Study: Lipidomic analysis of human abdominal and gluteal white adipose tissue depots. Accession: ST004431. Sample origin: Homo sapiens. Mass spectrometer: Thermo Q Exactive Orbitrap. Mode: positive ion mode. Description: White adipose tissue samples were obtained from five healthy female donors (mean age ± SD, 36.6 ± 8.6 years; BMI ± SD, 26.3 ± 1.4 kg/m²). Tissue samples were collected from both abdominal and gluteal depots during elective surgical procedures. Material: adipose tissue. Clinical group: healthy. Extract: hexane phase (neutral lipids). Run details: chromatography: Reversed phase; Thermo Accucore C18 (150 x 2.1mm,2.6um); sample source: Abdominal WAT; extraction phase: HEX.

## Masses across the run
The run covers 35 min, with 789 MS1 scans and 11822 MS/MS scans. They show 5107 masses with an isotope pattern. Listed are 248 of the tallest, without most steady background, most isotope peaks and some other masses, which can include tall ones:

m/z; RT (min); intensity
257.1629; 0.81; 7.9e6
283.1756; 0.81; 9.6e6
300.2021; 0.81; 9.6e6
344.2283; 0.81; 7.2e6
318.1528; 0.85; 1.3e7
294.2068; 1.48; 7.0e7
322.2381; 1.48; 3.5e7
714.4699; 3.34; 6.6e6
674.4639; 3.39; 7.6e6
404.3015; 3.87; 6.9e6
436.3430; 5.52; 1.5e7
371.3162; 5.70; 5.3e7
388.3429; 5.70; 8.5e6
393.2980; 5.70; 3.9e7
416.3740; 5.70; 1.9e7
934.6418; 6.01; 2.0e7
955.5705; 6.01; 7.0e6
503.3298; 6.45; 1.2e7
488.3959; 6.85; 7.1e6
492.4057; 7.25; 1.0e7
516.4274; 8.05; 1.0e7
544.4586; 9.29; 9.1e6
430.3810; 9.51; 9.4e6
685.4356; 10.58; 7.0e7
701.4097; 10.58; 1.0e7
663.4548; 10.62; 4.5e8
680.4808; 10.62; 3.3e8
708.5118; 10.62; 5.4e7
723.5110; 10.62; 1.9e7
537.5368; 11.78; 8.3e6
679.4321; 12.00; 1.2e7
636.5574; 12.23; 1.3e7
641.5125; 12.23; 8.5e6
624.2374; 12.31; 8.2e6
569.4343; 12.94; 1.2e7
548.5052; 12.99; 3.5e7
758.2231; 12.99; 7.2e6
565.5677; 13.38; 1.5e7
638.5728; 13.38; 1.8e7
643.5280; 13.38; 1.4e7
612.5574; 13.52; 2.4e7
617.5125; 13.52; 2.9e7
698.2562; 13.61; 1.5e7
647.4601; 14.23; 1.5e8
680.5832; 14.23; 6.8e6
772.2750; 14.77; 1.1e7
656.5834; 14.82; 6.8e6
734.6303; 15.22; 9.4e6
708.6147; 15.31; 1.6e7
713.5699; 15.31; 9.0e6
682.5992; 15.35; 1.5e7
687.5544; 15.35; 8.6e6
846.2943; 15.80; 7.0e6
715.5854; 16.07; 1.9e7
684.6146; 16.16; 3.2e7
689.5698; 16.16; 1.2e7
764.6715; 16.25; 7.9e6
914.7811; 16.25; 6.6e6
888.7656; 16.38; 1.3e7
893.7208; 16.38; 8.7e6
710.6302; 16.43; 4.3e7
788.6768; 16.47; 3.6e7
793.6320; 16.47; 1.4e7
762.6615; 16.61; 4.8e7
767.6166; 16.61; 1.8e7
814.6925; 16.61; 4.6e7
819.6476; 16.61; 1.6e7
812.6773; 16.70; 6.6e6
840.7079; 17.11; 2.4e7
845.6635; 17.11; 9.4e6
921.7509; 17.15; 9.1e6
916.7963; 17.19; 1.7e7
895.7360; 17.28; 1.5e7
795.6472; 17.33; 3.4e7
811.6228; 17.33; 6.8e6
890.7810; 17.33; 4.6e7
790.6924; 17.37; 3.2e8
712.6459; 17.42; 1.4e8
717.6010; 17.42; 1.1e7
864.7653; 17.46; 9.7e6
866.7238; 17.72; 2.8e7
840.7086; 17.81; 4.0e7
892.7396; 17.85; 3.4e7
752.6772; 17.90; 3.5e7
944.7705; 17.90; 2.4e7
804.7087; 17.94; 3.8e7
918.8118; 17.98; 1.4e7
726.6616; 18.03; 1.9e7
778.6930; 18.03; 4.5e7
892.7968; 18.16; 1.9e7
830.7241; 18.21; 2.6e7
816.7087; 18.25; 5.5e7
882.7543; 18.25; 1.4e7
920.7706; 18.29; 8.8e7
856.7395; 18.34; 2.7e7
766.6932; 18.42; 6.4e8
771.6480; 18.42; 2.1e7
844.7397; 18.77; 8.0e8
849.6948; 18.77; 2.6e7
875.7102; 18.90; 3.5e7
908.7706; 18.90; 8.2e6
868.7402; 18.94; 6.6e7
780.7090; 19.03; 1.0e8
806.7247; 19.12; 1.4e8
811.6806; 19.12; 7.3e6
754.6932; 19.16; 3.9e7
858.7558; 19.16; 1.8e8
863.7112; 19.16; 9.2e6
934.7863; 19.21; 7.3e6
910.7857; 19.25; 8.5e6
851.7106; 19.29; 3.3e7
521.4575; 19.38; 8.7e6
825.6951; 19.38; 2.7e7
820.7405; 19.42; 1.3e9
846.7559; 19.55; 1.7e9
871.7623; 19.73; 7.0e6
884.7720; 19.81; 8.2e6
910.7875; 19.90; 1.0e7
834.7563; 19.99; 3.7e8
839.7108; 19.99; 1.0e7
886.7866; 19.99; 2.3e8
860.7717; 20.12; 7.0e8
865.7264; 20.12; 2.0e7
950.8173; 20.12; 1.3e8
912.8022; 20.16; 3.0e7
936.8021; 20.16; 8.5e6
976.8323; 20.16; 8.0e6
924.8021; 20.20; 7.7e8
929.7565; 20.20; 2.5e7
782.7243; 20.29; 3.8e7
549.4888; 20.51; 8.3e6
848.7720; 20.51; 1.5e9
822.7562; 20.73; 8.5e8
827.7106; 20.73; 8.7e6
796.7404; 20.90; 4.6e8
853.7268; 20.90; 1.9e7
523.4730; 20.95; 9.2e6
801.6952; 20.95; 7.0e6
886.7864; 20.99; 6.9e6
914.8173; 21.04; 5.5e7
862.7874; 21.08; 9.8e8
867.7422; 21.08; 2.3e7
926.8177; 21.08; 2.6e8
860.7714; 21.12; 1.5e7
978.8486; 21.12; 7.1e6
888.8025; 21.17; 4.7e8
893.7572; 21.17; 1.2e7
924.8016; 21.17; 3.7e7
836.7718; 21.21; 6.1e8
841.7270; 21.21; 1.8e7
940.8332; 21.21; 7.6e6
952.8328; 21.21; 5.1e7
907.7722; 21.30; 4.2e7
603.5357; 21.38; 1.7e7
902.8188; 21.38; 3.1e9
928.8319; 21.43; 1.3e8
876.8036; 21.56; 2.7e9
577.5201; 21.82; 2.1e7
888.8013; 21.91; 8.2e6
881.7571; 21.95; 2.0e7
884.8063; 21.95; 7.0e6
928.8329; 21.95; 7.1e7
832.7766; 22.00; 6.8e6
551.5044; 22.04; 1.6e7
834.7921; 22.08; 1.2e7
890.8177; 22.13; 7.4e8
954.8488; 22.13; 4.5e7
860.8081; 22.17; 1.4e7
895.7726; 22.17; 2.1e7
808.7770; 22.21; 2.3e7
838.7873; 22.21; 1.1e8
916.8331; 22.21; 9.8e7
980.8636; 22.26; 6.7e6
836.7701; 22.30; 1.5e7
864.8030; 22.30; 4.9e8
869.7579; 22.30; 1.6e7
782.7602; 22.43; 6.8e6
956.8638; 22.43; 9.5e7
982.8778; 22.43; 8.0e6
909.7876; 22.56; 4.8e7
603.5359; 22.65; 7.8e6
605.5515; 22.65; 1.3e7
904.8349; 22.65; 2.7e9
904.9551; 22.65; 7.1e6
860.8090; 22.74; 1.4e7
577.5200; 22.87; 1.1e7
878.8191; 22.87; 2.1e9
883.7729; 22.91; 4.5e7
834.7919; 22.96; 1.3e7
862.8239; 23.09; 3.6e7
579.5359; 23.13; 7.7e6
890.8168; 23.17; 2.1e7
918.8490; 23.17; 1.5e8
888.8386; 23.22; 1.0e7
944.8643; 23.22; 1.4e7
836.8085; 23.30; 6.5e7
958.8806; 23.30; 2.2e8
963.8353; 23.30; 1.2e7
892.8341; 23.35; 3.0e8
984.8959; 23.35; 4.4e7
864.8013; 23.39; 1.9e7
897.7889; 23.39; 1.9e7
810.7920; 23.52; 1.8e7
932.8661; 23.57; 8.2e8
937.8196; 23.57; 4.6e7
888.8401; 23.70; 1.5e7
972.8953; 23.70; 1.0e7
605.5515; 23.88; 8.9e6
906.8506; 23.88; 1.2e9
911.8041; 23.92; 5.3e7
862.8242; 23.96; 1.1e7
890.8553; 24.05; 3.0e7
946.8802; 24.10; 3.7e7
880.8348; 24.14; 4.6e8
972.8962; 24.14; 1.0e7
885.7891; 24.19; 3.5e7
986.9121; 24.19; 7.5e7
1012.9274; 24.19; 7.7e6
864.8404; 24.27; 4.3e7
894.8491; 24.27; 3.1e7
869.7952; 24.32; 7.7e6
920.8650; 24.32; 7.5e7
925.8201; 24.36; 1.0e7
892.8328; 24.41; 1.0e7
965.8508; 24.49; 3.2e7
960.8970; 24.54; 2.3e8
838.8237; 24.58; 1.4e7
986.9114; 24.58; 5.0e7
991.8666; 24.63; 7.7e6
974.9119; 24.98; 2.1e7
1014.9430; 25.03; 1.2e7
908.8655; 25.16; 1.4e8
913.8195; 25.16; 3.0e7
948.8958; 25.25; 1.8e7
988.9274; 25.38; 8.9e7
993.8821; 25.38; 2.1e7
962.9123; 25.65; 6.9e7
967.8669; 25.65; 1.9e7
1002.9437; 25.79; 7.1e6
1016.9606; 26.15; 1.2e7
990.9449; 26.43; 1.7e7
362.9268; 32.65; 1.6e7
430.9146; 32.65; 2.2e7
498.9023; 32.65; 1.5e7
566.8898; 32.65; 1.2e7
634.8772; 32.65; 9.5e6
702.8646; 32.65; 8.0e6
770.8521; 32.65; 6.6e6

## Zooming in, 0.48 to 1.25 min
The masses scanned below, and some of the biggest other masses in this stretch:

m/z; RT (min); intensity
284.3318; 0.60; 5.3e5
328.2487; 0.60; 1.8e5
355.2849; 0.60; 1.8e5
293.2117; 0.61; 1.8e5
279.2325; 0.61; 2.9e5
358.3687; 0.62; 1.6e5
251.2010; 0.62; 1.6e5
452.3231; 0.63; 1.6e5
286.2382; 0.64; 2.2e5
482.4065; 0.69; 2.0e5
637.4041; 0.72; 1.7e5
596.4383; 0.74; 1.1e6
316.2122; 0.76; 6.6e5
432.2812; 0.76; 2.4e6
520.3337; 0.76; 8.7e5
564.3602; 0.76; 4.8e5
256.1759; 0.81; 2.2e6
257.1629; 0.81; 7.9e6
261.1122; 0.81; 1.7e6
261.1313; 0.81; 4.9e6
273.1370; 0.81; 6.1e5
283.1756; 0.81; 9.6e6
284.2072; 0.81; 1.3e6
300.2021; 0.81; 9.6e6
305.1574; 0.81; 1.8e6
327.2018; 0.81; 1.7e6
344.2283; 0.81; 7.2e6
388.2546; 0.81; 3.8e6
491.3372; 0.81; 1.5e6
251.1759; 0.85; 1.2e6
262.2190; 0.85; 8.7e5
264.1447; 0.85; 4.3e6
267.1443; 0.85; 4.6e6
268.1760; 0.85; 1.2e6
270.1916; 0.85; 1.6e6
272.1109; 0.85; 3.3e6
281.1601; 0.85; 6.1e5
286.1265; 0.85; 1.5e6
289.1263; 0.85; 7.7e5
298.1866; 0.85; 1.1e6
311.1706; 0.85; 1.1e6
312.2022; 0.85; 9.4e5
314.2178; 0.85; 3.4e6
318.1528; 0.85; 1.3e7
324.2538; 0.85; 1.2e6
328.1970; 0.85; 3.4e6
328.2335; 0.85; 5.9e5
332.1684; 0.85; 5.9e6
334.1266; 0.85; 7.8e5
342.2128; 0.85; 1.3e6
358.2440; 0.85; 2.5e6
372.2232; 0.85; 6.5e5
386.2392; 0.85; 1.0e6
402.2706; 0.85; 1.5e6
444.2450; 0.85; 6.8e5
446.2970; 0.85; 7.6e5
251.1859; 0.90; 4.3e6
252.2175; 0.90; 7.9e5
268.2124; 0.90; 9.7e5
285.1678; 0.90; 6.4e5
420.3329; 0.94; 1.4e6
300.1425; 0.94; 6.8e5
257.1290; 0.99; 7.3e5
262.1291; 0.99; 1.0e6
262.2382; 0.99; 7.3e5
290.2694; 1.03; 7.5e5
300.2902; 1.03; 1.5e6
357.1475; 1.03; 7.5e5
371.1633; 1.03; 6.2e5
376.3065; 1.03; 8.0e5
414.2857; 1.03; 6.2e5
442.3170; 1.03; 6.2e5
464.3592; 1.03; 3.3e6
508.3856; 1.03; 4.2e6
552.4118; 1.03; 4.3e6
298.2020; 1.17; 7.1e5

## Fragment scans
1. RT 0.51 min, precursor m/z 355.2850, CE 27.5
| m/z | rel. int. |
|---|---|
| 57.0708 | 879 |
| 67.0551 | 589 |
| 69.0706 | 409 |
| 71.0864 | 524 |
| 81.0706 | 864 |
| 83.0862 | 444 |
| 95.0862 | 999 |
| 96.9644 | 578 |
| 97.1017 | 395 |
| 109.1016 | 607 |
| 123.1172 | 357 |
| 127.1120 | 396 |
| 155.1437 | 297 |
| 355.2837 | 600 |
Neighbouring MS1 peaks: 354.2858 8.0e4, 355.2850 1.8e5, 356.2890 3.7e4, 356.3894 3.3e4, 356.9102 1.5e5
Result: Small ions: 155.1437 C10H19O+, 127.1120 C8H15O+, 109.1016 C8H13+, 97.1017 C7H13+, 95.0862 C7H11+, 83.0862 C6H11+, 81.0706 C6H9+, 71.0864 C5H11+, 69.0706 C5H9+, 67.0551 C5H7+.

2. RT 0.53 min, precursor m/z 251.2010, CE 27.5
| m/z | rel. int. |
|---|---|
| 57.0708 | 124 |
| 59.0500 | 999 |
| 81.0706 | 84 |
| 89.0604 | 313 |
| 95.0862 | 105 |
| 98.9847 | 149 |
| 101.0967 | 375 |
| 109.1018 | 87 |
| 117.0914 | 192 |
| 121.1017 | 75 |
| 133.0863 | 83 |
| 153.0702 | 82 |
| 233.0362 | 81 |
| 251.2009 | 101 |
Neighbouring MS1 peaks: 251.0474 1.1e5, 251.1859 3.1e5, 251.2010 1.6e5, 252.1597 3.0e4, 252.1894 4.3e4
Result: Likely formula C16H26O2 ([M+H]+, ion C16H27O2+). Estimated probability 0.78. The spectrum may be mixed.
Peak assignments: m/z 57.0708 C4H9+; m/z 59.0500 C3H7O+; m/z 81.0706 C6H9+; m/z 95.0862 C7H11+; m/z 101.0967 C6H13O+; m/z 109.1018 C8H13+; m/z 117.0914 C6H13O2+; m/z 251.2009 C16H27O2+ (precursor)

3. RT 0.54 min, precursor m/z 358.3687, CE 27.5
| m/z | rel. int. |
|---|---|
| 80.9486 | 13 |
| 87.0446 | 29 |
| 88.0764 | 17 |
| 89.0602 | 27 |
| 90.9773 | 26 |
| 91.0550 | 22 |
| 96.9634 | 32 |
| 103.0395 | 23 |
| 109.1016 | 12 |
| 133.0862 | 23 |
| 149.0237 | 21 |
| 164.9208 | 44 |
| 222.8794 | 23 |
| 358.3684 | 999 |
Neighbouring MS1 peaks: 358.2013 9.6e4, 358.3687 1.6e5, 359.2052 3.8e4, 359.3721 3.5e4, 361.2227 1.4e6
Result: Composition C22H48NO2+; not identified further. This scan alone may not settle the call. The spectrum may be mixed.

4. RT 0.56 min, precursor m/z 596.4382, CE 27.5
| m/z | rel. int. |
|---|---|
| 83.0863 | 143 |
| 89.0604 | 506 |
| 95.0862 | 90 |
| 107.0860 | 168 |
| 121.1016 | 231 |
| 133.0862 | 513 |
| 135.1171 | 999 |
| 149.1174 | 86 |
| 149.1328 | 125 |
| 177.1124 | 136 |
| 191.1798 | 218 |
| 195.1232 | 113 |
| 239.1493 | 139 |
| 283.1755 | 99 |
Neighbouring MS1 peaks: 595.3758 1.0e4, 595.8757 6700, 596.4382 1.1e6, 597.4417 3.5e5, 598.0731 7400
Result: Tentative composition C30H62NO10+. Estimated probability 0.52.
Peak assignments: m/z 83.0863 C6H11+; m/z 89.0604 C4H9O2+; m/z 95.0862 C7H11+; m/z 107.0860 C8H11+; m/z 133.0862 C6H13O3+; m/z 177.1124 C8H17O4+; m/z 191.1798 C14H23+; m/z 195.1232 C8H19O5+; m/z 239.1493 C10H23O6+; m/z 283.1755 C12H27O7+

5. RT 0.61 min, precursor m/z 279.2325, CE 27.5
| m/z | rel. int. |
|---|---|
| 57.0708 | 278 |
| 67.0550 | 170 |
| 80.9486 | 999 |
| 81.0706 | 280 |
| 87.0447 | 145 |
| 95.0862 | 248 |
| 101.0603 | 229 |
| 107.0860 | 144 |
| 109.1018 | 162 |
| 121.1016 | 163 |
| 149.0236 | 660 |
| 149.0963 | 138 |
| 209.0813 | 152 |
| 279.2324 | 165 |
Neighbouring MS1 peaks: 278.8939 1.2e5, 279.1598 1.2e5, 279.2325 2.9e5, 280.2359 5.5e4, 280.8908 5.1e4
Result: Tentative composition C18H31O2+. Estimated probability 0.81. The spectrum may be mixed.
Peak assignments: m/z 57.0708 C4H9+; m/z 67.0550 C5H7+; m/z 81.0706 C6H9+; m/z 87.0447 C4H7O2+; m/z 95.0862 C7H11+; m/z 101.0603 C5H9O2+; m/z 107.0860 C8H11+; m/z 109.1018 C8H13+; m/z 149.0963 C10H13O+; m/z 279.2324 C18H31O2+ (precursor)

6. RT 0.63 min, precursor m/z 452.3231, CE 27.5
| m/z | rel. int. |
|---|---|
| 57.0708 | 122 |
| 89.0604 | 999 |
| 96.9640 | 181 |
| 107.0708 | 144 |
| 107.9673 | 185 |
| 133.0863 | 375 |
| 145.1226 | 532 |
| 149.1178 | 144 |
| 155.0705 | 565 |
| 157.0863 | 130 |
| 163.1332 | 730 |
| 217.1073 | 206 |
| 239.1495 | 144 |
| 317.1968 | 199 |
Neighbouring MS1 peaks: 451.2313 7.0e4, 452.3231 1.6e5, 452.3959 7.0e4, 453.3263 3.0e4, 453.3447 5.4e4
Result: Likely Bis[2-(2-butoxyethoxy)ethyl] hexandioate, CCCCOCCOCCOC(=O)CCCCC(=O)OCCOCCOCCCC (C22H42O8, [M+NH4]+). Estimated probability 0.71.
Peak assignments: m/z 57.0708 C4H9+ (piece *CCCC); m/z 89.0604 C4H9O2+; m/z 107.0708 C4H11O3+; m/z 133.0863 C6H13O3+; m/z 145.1226 C8H17O2+ (piece *CCOCCOCCCC); m/z 155.0705 C8H11O3+; m/z 157.0863 C8H13O3+; m/z 163.1332 C8H19O3+ (piece *OCCOCCOCCCC); m/z 217.1073 C10H17O5+; m/z 239.1495 C10H23O6+
Structure candidates for C22H42O8 [M+NH4]+, most likely first: Bis[2-(2-butoxyethoxy)ethyl] hexandioate, CCCCOCCOCCOC(=O)CCCCC(=O)OCCOCCOCCCC 0.71; other 0.29

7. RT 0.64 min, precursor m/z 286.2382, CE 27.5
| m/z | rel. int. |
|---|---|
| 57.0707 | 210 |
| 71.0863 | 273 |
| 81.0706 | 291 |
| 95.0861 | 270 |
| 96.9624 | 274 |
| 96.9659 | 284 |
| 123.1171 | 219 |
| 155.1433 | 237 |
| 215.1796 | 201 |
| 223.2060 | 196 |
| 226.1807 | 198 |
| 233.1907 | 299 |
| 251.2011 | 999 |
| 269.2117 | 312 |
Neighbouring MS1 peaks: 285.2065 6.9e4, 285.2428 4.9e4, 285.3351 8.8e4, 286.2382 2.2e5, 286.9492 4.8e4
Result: Likely formula C16H28O3 ([M+NH4]+, ion C16H32NO3+). Estimated probability 0.93.
Peak assignments: m/z 57.0707 C4H9+; m/z 71.0863 C5H11+; m/z 81.0706 C6H9+; m/z 95.0861 C7H11+; m/z 155.1433 C10H19O+; m/z 215.1796 C16H23+; m/z 223.2060 C15H27O+ (CH5NO2 lost); m/z 226.1807 C13H24NO2+ (C3H8O lost); m/z 233.1907 C16H25O+ (2 H2O + NH3 lost); m/z 251.2011 C16H27O2+ (H2O + NH3 lost); m/z 269.2117 C16H29O3+ (NH3 lost)

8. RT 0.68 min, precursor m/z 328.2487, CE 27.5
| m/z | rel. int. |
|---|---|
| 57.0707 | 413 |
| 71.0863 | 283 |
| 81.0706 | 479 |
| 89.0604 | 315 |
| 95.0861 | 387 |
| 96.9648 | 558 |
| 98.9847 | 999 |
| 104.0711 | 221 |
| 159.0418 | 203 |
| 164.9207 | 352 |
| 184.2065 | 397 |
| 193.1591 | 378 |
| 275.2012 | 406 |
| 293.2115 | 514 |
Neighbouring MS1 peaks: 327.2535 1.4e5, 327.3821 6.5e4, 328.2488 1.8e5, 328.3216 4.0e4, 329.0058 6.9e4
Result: Composition C18H34NO4+; not identified further. Estimated probability 0.98. The spectrum may be mixed.
Peak assignments: m/z 57.0707 C4H9+; m/z 71.0863 C5H11+; m/z 81.0706 C6H9+; m/z 95.0861 C7H11+; m/z 184.2065 C12H26N+; m/z 193.1591 C13H21O+; m/z 275.2012 C18H27O2+ (2 H2O + NH3 lost); m/z 293.2115 C18H29O3+ (H2O + NH3 lost)

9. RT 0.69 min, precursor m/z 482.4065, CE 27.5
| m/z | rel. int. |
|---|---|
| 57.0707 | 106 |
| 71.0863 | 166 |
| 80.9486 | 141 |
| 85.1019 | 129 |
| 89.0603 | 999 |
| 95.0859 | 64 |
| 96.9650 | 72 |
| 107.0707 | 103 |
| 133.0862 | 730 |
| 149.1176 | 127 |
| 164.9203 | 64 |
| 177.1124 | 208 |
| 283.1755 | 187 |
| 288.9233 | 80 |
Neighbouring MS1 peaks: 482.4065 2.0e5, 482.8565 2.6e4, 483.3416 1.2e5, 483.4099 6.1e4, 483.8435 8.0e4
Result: Likely formula C25H52O7 ([M+NH4]+, ion C25H56NO7+). Estimated probability 0.85.
Peak assignments: m/z 57.0707 C4H9+; m/z 71.0863 C5H11+; m/z 85.1019 C6H13+; m/z 95.0859 C7H11+; m/z 107.0707 C4H11O3+; m/z 283.1755 C12H27O7+
Structure candidates for C25H52O7 [M+NH4]+, most likely first: CCCCCCCCCCCCCOCCOCCOCCOCCOCCOCCO 0.14; CCCCCCCCCCCC(C)OCCOCCOCCOCCOCCOCCO (in silico) 0.08; other 0.78

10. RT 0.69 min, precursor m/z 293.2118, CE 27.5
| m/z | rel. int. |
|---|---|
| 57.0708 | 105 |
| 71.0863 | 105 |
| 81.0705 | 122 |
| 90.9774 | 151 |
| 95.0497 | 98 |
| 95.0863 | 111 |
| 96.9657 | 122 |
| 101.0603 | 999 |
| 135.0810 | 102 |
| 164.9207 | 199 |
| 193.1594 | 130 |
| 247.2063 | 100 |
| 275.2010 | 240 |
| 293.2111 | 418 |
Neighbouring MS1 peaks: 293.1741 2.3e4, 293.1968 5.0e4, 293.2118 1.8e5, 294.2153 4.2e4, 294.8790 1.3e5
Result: Composition C18H29O3+; not identified further. Estimated probability 1.00.
Peak assignments: m/z 57.0708 C4H9+; m/z 71.0863 C5H11+; m/z 81.0705 C6H9+; m/z 95.0497 C6H7O+; m/z 95.0863 C7H11+; m/z 101.0603 C5H9O2+; m/z 135.0810 C9H11O+; m/z 193.1594 C13H21O+; m/z 247.2063 C17H27O+ (CH2O2 lost); m/z 275.2010 C18H27O2+ (H2O lost); m/z 293.2111 C18H29O3+ (precursor)

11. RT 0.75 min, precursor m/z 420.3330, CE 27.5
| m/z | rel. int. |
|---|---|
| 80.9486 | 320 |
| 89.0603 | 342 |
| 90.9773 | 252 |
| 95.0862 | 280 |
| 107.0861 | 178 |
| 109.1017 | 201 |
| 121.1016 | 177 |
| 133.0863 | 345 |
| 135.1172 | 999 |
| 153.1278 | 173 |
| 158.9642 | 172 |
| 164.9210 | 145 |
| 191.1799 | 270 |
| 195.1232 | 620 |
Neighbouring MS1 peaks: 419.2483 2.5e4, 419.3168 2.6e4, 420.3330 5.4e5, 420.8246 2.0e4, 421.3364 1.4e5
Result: Tentative composition C22H46NO6+. Estimated probability 0.62.
Peak assignments: m/z 95.0862 C7H11+; m/z 107.0861 C8H11+; m/z 109.1017 C8H13+; m/z 153.1278 C10H17O+; m/z 191.1799 C14H23+; m/z 195.1232 C8H19O5+

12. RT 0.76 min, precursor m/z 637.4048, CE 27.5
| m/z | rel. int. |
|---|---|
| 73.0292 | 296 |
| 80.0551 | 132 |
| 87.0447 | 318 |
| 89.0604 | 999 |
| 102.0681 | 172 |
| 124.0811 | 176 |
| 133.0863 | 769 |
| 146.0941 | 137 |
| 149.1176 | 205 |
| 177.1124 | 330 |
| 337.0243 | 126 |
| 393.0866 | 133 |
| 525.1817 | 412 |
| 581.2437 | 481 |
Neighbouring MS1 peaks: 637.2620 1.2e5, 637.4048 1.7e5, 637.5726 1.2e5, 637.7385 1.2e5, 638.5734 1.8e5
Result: Small ions: 133.0863 C6H13O3+, 89.0604 C4H9O2+, 87.0447 C4H7O2+, 73.0292 C3H5O2+. The spectrum may be mixed.

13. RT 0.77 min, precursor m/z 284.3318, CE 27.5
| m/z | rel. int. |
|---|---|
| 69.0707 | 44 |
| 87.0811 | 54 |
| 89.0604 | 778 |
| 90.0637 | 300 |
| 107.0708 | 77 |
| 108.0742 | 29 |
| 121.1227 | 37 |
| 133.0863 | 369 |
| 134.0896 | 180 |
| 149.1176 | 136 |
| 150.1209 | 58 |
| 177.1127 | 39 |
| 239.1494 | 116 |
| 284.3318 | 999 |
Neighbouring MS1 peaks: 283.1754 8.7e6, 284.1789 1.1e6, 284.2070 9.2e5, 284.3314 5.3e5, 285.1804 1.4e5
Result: Tentative composition C19H42N+. The call may need more than this one scan. Much of the strong signal is not assigned to this ion. The spectrum may be mixed.

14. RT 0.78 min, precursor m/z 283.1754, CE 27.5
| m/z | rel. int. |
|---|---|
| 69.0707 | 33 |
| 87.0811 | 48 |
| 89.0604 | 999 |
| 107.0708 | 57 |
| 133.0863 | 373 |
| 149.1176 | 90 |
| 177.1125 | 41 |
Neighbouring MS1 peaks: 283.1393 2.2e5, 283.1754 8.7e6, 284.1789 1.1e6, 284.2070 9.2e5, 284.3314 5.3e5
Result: Composition C12H27O7+; not identified further. May be an in-source fragment. Estimated probability 1.00.
Peak assignments: m/z 87.0811 C5H11O+; m/z 89.0604 C4H9O2+; m/z 107.0708 C4H11O3+; m/z 133.0863 C6H13O3+; m/z 177.1125 C8H17O4+

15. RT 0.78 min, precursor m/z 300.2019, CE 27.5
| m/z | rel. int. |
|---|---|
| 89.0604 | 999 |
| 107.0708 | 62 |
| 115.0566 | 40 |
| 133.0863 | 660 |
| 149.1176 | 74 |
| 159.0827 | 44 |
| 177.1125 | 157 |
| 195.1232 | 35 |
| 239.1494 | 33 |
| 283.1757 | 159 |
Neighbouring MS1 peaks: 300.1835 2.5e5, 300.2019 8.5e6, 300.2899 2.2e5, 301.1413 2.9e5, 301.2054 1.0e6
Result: Elutes with scan 14, and the two masses fit one molecule, C12H26O7, as [M+H]+ there and [M+NH4]+ here. [M+NH4]+ of C12H26O7: Hexaethylene glycol, OCCOCCOCCOCCOCCOCCO. Estimated probability 0.93.
Peak assignments: m/z 89.0604 C4H9O2+ (piece *CCOCCO); m/z 107.0708 C4H11O3+ (piece *OCCOCCO); m/z 133.0863 C6H13O3+ (piece *CCOCCOCCO); m/z 283.1757 C12H27O7+ (NH3 lost)
Structure candidates for C12H26O7 [M+NH4]+, most likely first: Hexaethylene glycol, OCCOCCOCCOCCOCCOCCO 0.93; other 0.07

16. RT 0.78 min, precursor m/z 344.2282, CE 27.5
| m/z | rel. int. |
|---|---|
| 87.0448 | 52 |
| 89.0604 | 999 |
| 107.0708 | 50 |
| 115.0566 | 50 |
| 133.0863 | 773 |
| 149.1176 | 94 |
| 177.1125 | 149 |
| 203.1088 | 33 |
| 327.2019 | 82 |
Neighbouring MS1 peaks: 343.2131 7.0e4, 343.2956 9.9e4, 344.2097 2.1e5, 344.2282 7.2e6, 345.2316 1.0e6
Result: [M+NH4]+ of C14H30O8: heptaethylene glycol, OCCOCCOCCOCCOCCOCCOCCO. Estimated probability 0.94. Likely class: Organooxygen compounds.
Peak assignments: m/z 87.0448 C4H7O2+; m/z 89.0604 C4H9O2+ (piece *CCOCCO); m/z 107.0708 C4H11O3+ (piece *OCCOCCO); m/z 133.0863 C6H13O3+ (piece *CCOCCOCCO); m/z 177.1125 C8H17O4+ (piece *CCOCCOCCOCCO); m/z 327.2019 C14H31O8+ (NH3 lost)
Structure candidates for C14H30O8 [M+NH4]+, most likely first: heptaethylene glycol, OCCOCCOCCOCCOCCOCCOCCO 0.94; other 0.06

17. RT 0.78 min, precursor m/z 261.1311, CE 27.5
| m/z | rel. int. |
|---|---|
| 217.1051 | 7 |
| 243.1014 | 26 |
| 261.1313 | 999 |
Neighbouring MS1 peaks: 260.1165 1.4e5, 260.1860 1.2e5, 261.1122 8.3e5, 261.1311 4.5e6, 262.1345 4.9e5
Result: Tentative composition C10H22NaO6+.

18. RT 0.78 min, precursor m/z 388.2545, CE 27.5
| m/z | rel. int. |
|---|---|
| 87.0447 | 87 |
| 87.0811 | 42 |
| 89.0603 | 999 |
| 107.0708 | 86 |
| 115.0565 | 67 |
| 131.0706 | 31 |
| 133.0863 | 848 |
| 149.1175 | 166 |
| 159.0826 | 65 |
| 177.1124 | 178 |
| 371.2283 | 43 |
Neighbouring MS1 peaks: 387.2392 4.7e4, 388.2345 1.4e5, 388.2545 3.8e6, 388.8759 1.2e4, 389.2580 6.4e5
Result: Likely Octaethylene glycol, OCCOCCOCCOCCOCCOCCOCCOCCO (C16H34O9, [M+NH4]+). Estimated probability 0.89. Likely class: Organooxygen compounds.
Peak assignments: m/z 87.0447 C4H7O2+; m/z 87.0811 C5H11O+; m/z 89.0603 C4H9O2+ (piece *CCOCCO); m/z 107.0708 C4H11O3+ (piece *OCCOCCO); m/z 133.0863 C6H13O3+ (piece *CCOCCOCCO); m/z 177.1124 C8H17O4+ (piece *CCOCCOCCOCCO); m/z 371.2283 C16H35O9+ (NH3 lost)
Structure candidates for C16H34O9 [M+NH4]+, most likely first: Octaethylene glycol, OCCOCCOCCOCCOCCOCCOCCOCCO 0.89; other 0.11

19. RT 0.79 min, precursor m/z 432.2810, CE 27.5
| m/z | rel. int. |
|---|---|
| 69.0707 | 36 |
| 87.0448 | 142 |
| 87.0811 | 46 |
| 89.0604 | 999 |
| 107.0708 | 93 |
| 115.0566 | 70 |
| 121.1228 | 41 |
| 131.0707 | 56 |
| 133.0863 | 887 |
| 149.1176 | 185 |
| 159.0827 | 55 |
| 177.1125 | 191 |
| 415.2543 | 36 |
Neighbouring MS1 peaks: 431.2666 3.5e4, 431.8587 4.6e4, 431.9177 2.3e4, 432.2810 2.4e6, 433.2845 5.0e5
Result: Likely Nonaethylene glycol, OCCOCCOCCOCCOCCOCCOCCOCCOCCO (C18H38O10, [M+NH4]+). Estimated probability 0.85. Likely class: Organooxygen compounds.
Peak assignments: m/z 87.0448 C4H7O2+; m/z 87.0811 C5H11O+; m/z 89.0604 C4H9O2+ (piece *CCOCCO); m/z 107.0708 C4H11O3+ (piece *OCCOCCO); m/z 131.0707 C6H11O3+; m/z 133.0863 C6H13O3+ (piece *CCOCCOCCO); m/z 177.1125 C8H17O4+ (piece *CCOCCOCCOCCO)
Structure candidates for C18H38O10 [M+NH4]+, most likely first: Nonaethylene glycol, OCCOCCOCCOCCOCCOCCOCCOCCOCCO 0.85; other 0.15

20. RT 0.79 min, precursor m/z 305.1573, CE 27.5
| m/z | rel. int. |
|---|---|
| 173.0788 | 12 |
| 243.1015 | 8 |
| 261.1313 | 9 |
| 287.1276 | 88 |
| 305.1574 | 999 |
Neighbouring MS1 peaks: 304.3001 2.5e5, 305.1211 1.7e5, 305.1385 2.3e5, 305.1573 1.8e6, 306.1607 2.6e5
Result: Comes out with scan 15, and together they fit one molecule, C12H26O7, as [M+NH4]+ there and [M+Na]+ here. That would make the ion C12H26NaO7+.

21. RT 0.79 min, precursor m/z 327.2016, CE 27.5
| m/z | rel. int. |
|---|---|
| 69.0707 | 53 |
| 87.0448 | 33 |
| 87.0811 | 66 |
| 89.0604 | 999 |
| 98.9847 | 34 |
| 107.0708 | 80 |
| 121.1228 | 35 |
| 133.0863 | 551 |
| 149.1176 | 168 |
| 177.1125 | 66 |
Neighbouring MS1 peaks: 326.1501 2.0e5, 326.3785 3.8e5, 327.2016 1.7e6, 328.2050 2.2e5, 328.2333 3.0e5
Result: Comes out with scan 16, and the two masses fit one molecule, C14H30O8, as [M+NH4]+ there and [M+H]+ here. [M+H]+ of C14H30O8: heptaethylene glycol, OCCOCCOCCOCCOCCOCCOCCO. Estimated probability 0.95.
Peak assignments: m/z 69.0707 C5H9+; m/z 87.0811 C5H11O+; m/z 89.0604 C4H9O2+ (piece *CCOCCO); m/z 107.0708 C4H11O3+ (piece *OCCOCCO); m/z 133.0863 C6H13O3+ (piece *CCOCCOCCO); m/z 177.1125 C8H17O4+ (piece *CCOCCOCCOCCO)
Structure candidates for C14H30O8 [M+H]+, most likely first: heptaethylene glycol, OCCOCCOCCOCCOCCOCCOCCO 0.95; other 0.05

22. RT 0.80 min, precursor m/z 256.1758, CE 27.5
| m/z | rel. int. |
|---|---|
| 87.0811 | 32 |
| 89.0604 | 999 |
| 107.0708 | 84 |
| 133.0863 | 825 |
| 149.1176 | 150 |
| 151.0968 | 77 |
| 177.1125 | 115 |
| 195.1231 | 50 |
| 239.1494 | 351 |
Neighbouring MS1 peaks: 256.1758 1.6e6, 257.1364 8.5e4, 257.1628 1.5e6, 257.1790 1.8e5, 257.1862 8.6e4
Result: [M+NH4]+ of C10H22O6: pentaethylene glycol, OCCOCCOCCOCCOCCO. Estimated probability 0.90.
Peak assignments: m/z 89.0604 C4H9O2+ (piece *CCOCCO); m/z 107.0708 C4H11O3+ (piece *OCCOCCO); m/z 133.0863 C6H13O3+ (piece *CCOCCOCCO); m/z 151.0968 C6H15O4+ (piece *OCCOCCOCCO); m/z 177.1125 C8H17O4+ (piece *CCOCCOCCOCCO); m/z 195.1231 C8H19O5+ (piece *OCCOCCOCCOCCO); m/z 239.1494 C10H23O6+ (NH3 lost)
Structure candidates for C10H22O6 [M+NH4]+, most likely first: pentaethylene glycol, OCCOCCOCCOCCOCCO 0.90; other 0.10

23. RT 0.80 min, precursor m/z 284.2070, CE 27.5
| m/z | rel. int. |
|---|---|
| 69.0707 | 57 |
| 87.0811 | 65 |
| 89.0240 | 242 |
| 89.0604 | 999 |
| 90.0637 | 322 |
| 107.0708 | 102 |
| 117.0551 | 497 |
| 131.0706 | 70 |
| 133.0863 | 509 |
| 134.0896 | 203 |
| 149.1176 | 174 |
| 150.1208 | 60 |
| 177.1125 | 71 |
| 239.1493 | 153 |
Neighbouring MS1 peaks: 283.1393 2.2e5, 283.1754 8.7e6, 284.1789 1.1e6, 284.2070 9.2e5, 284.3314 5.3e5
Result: Likely formula C12H26O6 ([M+NH4]+, ion C12H30NO6+). Estimated probability 0.79. The spectrum may be mixed.
Peak assignments: m/z 69.0707 C5H9+; m/z 87.0811 C5H11O+; m/z 89.0240 C3H5O3+; m/z 89.0604 C4H9O2+; m/z 107.0708 C4H11O3+; m/z 117.0551 C5H9O3+; m/z 131.0706 C6H11O3+; m/z 133.0863 C6H13O3+; m/z 239.1493 C10H23O6+ (C2H7N lost)

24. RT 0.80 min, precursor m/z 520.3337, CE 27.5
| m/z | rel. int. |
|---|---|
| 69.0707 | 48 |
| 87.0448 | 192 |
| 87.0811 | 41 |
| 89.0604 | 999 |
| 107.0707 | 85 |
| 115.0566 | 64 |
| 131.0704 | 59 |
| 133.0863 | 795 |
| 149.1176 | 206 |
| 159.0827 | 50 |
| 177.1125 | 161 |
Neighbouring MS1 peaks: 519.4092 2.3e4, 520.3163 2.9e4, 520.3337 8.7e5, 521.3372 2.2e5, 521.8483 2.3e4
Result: [M+NH4]+ of C22H46O12. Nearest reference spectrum undecaethylene glycol, C(COCCOCCOCCOCCO)OCCOCCOCCOCCOCCOCCO; the fit is partial, so an isomer is as likely.
Peak assignments: m/z 87.0448 C4H7O2+; m/z 89.0604 C4H9O2+; m/z 131.0704 C6H11O3+; m/z 133.0863 C6H13O3+; m/z 177.1125 C8H17O4+

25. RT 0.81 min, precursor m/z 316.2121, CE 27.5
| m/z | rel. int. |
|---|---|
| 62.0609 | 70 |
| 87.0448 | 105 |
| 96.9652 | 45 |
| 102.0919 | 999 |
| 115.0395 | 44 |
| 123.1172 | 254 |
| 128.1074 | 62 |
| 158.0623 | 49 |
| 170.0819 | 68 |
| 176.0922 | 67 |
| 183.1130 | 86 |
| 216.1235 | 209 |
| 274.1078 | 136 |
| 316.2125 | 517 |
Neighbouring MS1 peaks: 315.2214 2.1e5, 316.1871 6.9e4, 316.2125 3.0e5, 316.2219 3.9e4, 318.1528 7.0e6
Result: Tentative composition C16H30NO5+. Estimated probability 0.59.
Peak assignments: m/z 62.0609 C2H8NO+; m/z 87.0448 C4H7O2+; m/z 102.0919 C5H12NO+; m/z 115.0395 C5H7O3+; m/z 128.1074 C7H14NO+; m/z 170.0819 C8H12NO3+; m/z 176.0922 C7H14NO4+; m/z 216.1235 C10H18NO4+; m/z 316.2125 C16H30NO5+ (precursor)
Structure candidates for C16H29NO5 [M+H]+, most likely first: COC(=O)CCC(=O)OCCN1C(C)(C)CC(O)CC1(C)C 0.40; C=C(CC(=O)OC)OOCCN1C(C)(C)CC(O)CC1(C)C 0.09; other 0.51

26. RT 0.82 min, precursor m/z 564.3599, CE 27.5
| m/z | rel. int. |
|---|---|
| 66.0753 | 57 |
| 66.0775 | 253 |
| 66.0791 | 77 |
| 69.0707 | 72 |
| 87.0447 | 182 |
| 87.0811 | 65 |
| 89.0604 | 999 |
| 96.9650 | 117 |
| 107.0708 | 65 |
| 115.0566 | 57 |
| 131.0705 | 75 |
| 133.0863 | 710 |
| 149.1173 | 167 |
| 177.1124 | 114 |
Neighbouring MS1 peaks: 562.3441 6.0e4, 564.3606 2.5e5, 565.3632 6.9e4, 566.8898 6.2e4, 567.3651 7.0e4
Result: [M+NH4]+ of C24H50O13: dodecaethylene glycol, OCCOCCOCCOCCOCCOCCOCCOCCOCCOCCOCCOCCO. Estimated probability 0.92.
Peak assignments: m/z 69.0707 C5H9+; m/z 87.0447 C4H7O2+; m/z 87.0811 C5H11O+; m/z 89.0604 C4H9O2+ (piece *CCOCCO); m/z 107.0708 C4H11O3+ (piece *OCCOCCO); m/z 131.0705 C6H11O3+; m/z 133.0863 C6H13O3+ (piece *CCOCCOCCO); m/z 177.1124 C8H17O4+ (piece *CCOCCOCCOCCO)
Structure candidates for C24H50O13 [M+NH4]+, most likely first: dodecaethylene glycol, OCCOCCOCCOCCOCCOCCOCCOCCOCCOCCOCCOCCO 0.92; other 0.08

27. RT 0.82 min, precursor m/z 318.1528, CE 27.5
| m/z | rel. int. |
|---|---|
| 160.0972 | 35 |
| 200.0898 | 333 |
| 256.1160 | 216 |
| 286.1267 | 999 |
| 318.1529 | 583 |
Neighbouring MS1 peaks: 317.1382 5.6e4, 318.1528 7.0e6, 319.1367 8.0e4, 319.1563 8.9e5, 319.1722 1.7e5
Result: Mass differences fit CH4O to 286.1267. Ranked ion formulas (unconfirmed): C12H25NNaO7+, score 0.67. If right, neutral C12H25NO7, [M+Na]+. If C12H25NNaO7+: assigned ions: 286.1267 C11H21NNaO6+, 256.1160 C10H19NNaO5+, 200.0898 C7H15NNaO4+.

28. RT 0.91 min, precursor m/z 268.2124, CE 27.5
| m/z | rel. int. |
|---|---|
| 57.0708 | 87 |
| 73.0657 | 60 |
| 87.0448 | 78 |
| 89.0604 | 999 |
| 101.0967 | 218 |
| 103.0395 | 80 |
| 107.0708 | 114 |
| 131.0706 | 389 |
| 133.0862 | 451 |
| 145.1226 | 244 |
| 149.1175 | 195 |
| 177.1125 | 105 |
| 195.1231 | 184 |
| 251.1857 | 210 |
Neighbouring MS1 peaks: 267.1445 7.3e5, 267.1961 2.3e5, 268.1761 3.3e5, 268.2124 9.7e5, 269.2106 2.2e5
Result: Likely Tetraethyleneglycol monobutyl ether, CCCCOCCOCCOCCOCCO (C12H26O5, [M+NH4]+). Estimated probability 0.87.
Peak assignments: m/z 57.0708 C4H9+ (piece *CCCC); m/z 73.0657 C4H9O+ (piece *OCCCC); m/z 87.0448 C4H7O2+; m/z 89.0604 C4H9O2+ (piece *CCOCCO); m/z 101.0967 C6H13O+ (piece *CCOCCCC); m/z 103.0395 C4H7O3+; m/z 107.0708 C4H11O3+ (piece *OCCOCCO); m/z 131.0706 C6H11O3+; m/z 133.0862 C6H13O3+ (piece *CCOCCOCCO); m/z 145.1226 C8H17O2+ (piece *CCOCCOCCCC); m/z 195.1231 C8H19O5+ (piece *OCCOCCOCCOCCO); m/z 251.1857 C12H27O5+ (NH3 lost)
Structure candidates for C12H26O5 [M+NH4]+, most likely first: Tetraethyleneglycol monobutyl ether, CCCCOCCOCCOCCOCCO 0.87; other 0.13

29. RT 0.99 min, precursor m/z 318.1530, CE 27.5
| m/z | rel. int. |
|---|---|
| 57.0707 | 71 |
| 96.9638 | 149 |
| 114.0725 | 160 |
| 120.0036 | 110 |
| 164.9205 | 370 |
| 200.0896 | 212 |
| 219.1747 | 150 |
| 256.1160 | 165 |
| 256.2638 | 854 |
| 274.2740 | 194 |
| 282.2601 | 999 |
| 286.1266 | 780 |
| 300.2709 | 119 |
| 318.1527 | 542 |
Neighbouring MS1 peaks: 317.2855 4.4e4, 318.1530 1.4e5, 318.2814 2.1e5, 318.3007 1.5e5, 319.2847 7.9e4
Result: Mass differences fit CH4O to 286.1266. Small ions: 57.0707 C4H9+. The spectrum may be mixed.

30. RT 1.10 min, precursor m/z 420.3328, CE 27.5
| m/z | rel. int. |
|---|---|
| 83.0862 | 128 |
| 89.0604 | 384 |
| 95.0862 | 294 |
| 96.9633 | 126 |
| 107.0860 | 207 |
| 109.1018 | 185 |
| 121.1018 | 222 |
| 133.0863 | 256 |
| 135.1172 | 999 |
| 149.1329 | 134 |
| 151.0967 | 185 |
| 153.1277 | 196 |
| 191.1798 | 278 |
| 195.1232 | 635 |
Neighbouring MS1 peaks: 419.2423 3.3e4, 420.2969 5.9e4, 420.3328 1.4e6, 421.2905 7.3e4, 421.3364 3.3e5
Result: Likely formula C22H42O6 ([M+NH4]+, ion C22H46NO6+). Estimated probability 0.89.
Peak assignments: m/z 83.0862 C6H11+; m/z 95.0862 C7H11+; m/z 107.0860 C8H11+; m/z 109.1018 C8H13+; m/z 151.0967 C6H15O4+; m/z 153.1277 C10H17O+; m/z 191.1798 C14H23+; m/z 195.1232 C8H19O5+

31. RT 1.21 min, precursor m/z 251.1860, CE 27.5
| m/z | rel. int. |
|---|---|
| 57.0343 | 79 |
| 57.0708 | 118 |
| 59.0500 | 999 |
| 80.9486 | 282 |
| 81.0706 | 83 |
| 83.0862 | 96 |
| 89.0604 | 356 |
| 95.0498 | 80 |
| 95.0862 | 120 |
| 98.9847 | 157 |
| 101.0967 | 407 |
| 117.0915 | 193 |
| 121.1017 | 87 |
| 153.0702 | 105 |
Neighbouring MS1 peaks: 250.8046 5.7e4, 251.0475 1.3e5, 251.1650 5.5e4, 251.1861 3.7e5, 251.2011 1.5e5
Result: This mass peaks at the same time as that of scan 28, and the two masses fit one molecule, C12H26O5, as [M+NH4]+ there and [M+H]+ here. That would make the ion C12H27O5+.
Peak assignments: m/z 57.0343 C3H5O+; m/z 57.0708 C4H9+; m/z 59.0500 C3H7O+; m/z 81.0706 C6H9+; m/z 83.0862 C6H11+; m/z 89.0604 C4H9O2+; m/z 95.0498 C6H7O+; m/z 95.0862 C7H11+; m/z 101.0967 C6H13O+; m/z 117.0915 C6H13O2+

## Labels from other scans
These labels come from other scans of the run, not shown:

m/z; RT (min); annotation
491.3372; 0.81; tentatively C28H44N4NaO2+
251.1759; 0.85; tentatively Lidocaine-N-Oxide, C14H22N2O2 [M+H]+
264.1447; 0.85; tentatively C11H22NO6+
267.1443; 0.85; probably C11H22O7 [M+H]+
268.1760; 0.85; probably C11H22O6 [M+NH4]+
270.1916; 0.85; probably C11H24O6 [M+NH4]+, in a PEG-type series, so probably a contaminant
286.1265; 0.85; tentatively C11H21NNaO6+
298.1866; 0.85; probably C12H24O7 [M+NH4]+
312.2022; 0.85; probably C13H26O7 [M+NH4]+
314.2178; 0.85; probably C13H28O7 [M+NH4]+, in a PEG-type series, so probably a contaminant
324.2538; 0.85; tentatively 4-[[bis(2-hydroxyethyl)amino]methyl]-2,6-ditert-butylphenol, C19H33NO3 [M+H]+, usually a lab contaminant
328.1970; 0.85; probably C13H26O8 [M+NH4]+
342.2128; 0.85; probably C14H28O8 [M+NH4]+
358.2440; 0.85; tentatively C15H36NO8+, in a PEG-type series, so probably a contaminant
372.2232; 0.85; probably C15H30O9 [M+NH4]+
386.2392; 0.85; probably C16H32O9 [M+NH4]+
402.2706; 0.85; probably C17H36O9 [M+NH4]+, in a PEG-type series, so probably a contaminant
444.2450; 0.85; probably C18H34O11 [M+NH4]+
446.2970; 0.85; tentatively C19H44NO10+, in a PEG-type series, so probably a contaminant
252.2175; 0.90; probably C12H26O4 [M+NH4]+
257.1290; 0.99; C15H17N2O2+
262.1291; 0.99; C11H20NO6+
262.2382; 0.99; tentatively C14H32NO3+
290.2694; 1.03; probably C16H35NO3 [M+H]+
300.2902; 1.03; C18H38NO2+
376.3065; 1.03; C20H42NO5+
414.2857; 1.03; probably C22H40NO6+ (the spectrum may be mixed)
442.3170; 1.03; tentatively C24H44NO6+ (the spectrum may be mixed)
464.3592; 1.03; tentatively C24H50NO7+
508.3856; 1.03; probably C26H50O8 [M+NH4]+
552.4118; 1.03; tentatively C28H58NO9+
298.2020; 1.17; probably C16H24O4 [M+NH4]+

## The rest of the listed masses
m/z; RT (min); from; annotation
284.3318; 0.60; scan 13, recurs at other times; tentatively C19H42N+ (the spectrum may be mixed) (perhaps background, or a peak's tail)
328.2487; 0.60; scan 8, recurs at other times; C18H34NO4+ (the spectrum may be mixed) (perhaps background, or a peak's tail)
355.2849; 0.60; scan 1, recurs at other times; unlabelled (perhaps background, or a peak's tail)
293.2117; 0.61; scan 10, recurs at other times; C18H29O3+ (perhaps background, or a peak's tail)
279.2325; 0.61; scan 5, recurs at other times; tentatively C18H31O2+ (the spectrum may be mixed) (perhaps background, or a peak's tail)
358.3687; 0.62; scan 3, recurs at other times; probably C22H48NO2+ (the spectrum may be mixed) (perhaps background, or a peak's tail)
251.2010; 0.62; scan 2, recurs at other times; probably C16H26O2 [M+H]+ (the spectrum may be mixed) (perhaps background, or a peak's tail)
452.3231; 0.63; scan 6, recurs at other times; likely Bis[2-(2-butoxyethoxy)ethyl] hexandioate, C22H42O8 [M+NH4]+, usually a lab contaminant (perhaps background, or a peak's tail)
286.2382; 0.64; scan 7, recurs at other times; probably C16H28O3 [M+NH4]+ (perhaps background, or a peak's tail)
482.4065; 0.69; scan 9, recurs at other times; probably C25H52O7 [M+NH4]+ (perhaps background, or a peak's tail)
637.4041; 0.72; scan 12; unlabelled
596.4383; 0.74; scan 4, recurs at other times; tentatively C30H62NO10+ (perhaps background, or a peak's tail)
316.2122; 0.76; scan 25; tentatively C16H30NO5+
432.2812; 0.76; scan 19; likely Nonaethylene glycol, C18H38O10 [M+NH4]+, usually a lab contaminant
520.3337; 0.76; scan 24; tentatively undecaethylene glycol or an isomer, C22H46O12 [M+NH4]+, usually a lab contaminant
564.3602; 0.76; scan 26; dodecaethylene glycol, C24H50O13 [M+NH4]+, usually a lab contaminant
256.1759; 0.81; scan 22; pentaethylene glycol, C10H22O6 [M+NH4]+, usually a lab contaminant
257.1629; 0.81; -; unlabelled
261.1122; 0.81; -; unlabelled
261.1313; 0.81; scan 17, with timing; probably [M+Na]+ of the molecule that gives 256.1759 (pentaethylene glycol), usually a lab contaminant
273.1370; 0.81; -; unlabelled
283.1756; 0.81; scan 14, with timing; probably [M+H]+ of the molecule that gives 300.2021 (Hexaethylene glycol), usually a lab contaminant
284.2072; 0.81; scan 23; probably C12H26O6 [M+NH4]+ (the spectrum may be mixed)
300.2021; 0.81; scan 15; Hexaethylene glycol, C12H26O7 [M+NH4]+, usually a lab contaminant
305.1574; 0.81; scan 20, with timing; probably [M+Na]+ of the molecule that gives 300.2021 (Hexaethylene glycol), usually a lab contaminant
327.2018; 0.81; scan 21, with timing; probably [M+H]+ of the molecule that gives 344.2283 (heptaethylene glycol), usually a lab contaminant
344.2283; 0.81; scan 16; heptaethylene glycol, C14H30O8 [M+NH4]+, usually a lab contaminant
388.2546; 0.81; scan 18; likely Octaethylene glycol, C16H34O9 [M+NH4]+, usually a lab contaminant
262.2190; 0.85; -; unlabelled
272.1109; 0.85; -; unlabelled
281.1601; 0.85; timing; probably [M+H]+ of the molecule that gives 298.1866 (C12H24O7)
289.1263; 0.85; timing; probably [M+Na]+ of the molecule that gives 267.1443 (C11H22O7)
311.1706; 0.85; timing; probably [M+H]+ of the molecule that gives 328.1970 (C13H26O8)
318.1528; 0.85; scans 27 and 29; unlabelled
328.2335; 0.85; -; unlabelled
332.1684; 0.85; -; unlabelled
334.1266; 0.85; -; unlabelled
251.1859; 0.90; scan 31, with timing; probably [M+H]+ of the molecule that gives 268.2124 (likely Tetraethyleneglycol monobutyl ether), usually a lab contaminant
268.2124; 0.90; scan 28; likely Tetraethyleneglycol monobutyl ether, C12H26O5 [M+NH4]+, usually a lab contaminant
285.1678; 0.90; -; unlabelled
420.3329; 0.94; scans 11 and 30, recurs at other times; probably C22H42O6 [M+NH4]+ (perhaps background, or a peak's tail)
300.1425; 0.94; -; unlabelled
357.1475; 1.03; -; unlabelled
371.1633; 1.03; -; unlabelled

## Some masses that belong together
- At 0.81 min, 3 masses probably come from one molecule, Hexaethylene glycol (C12H26O7), usually a lab contaminant: 300.2021 [M+NH4]+, 283.1756 [M+H]+ and 305.1574 [M+Na]+.
- At 0.81 min, 2 masses probably come from one molecule, heptaethylene glycol (C14H30O8), usually a lab contaminant: 344.2283 [M+NH4]+ and 327.2018 [M+H]+.
- At 0.81 min, 2 masses probably come from one molecule, pentaethylene glycol (C10H22O6), usually a lab contaminant: 256.1759 [M+NH4]+ and 261.1313 [M+Na]+.
- At 0.85 min, 2 masses probably come from one molecule, C11H22O7: 267.1443 [M+H]+ and 289.1263 [M+Na]+.
- At 0.85 min, 2 masses probably come from one molecule, C13H26O8: 328.1970 [M+NH4]+ and 311.1706 [M+H]+.
- At 0.85 min, 2 masses probably come from one molecule, C12H24O7: 298.1866 [M+NH4]+ and 281.1601 [M+H]+.
- At 0.90 min, 2 masses probably come from one molecule, likely Tetraethyleneglycol monobutyl ether (C12H26O5), usually a lab contaminant: 268.2124 [M+NH4]+ and 251.1859 [M+H]+.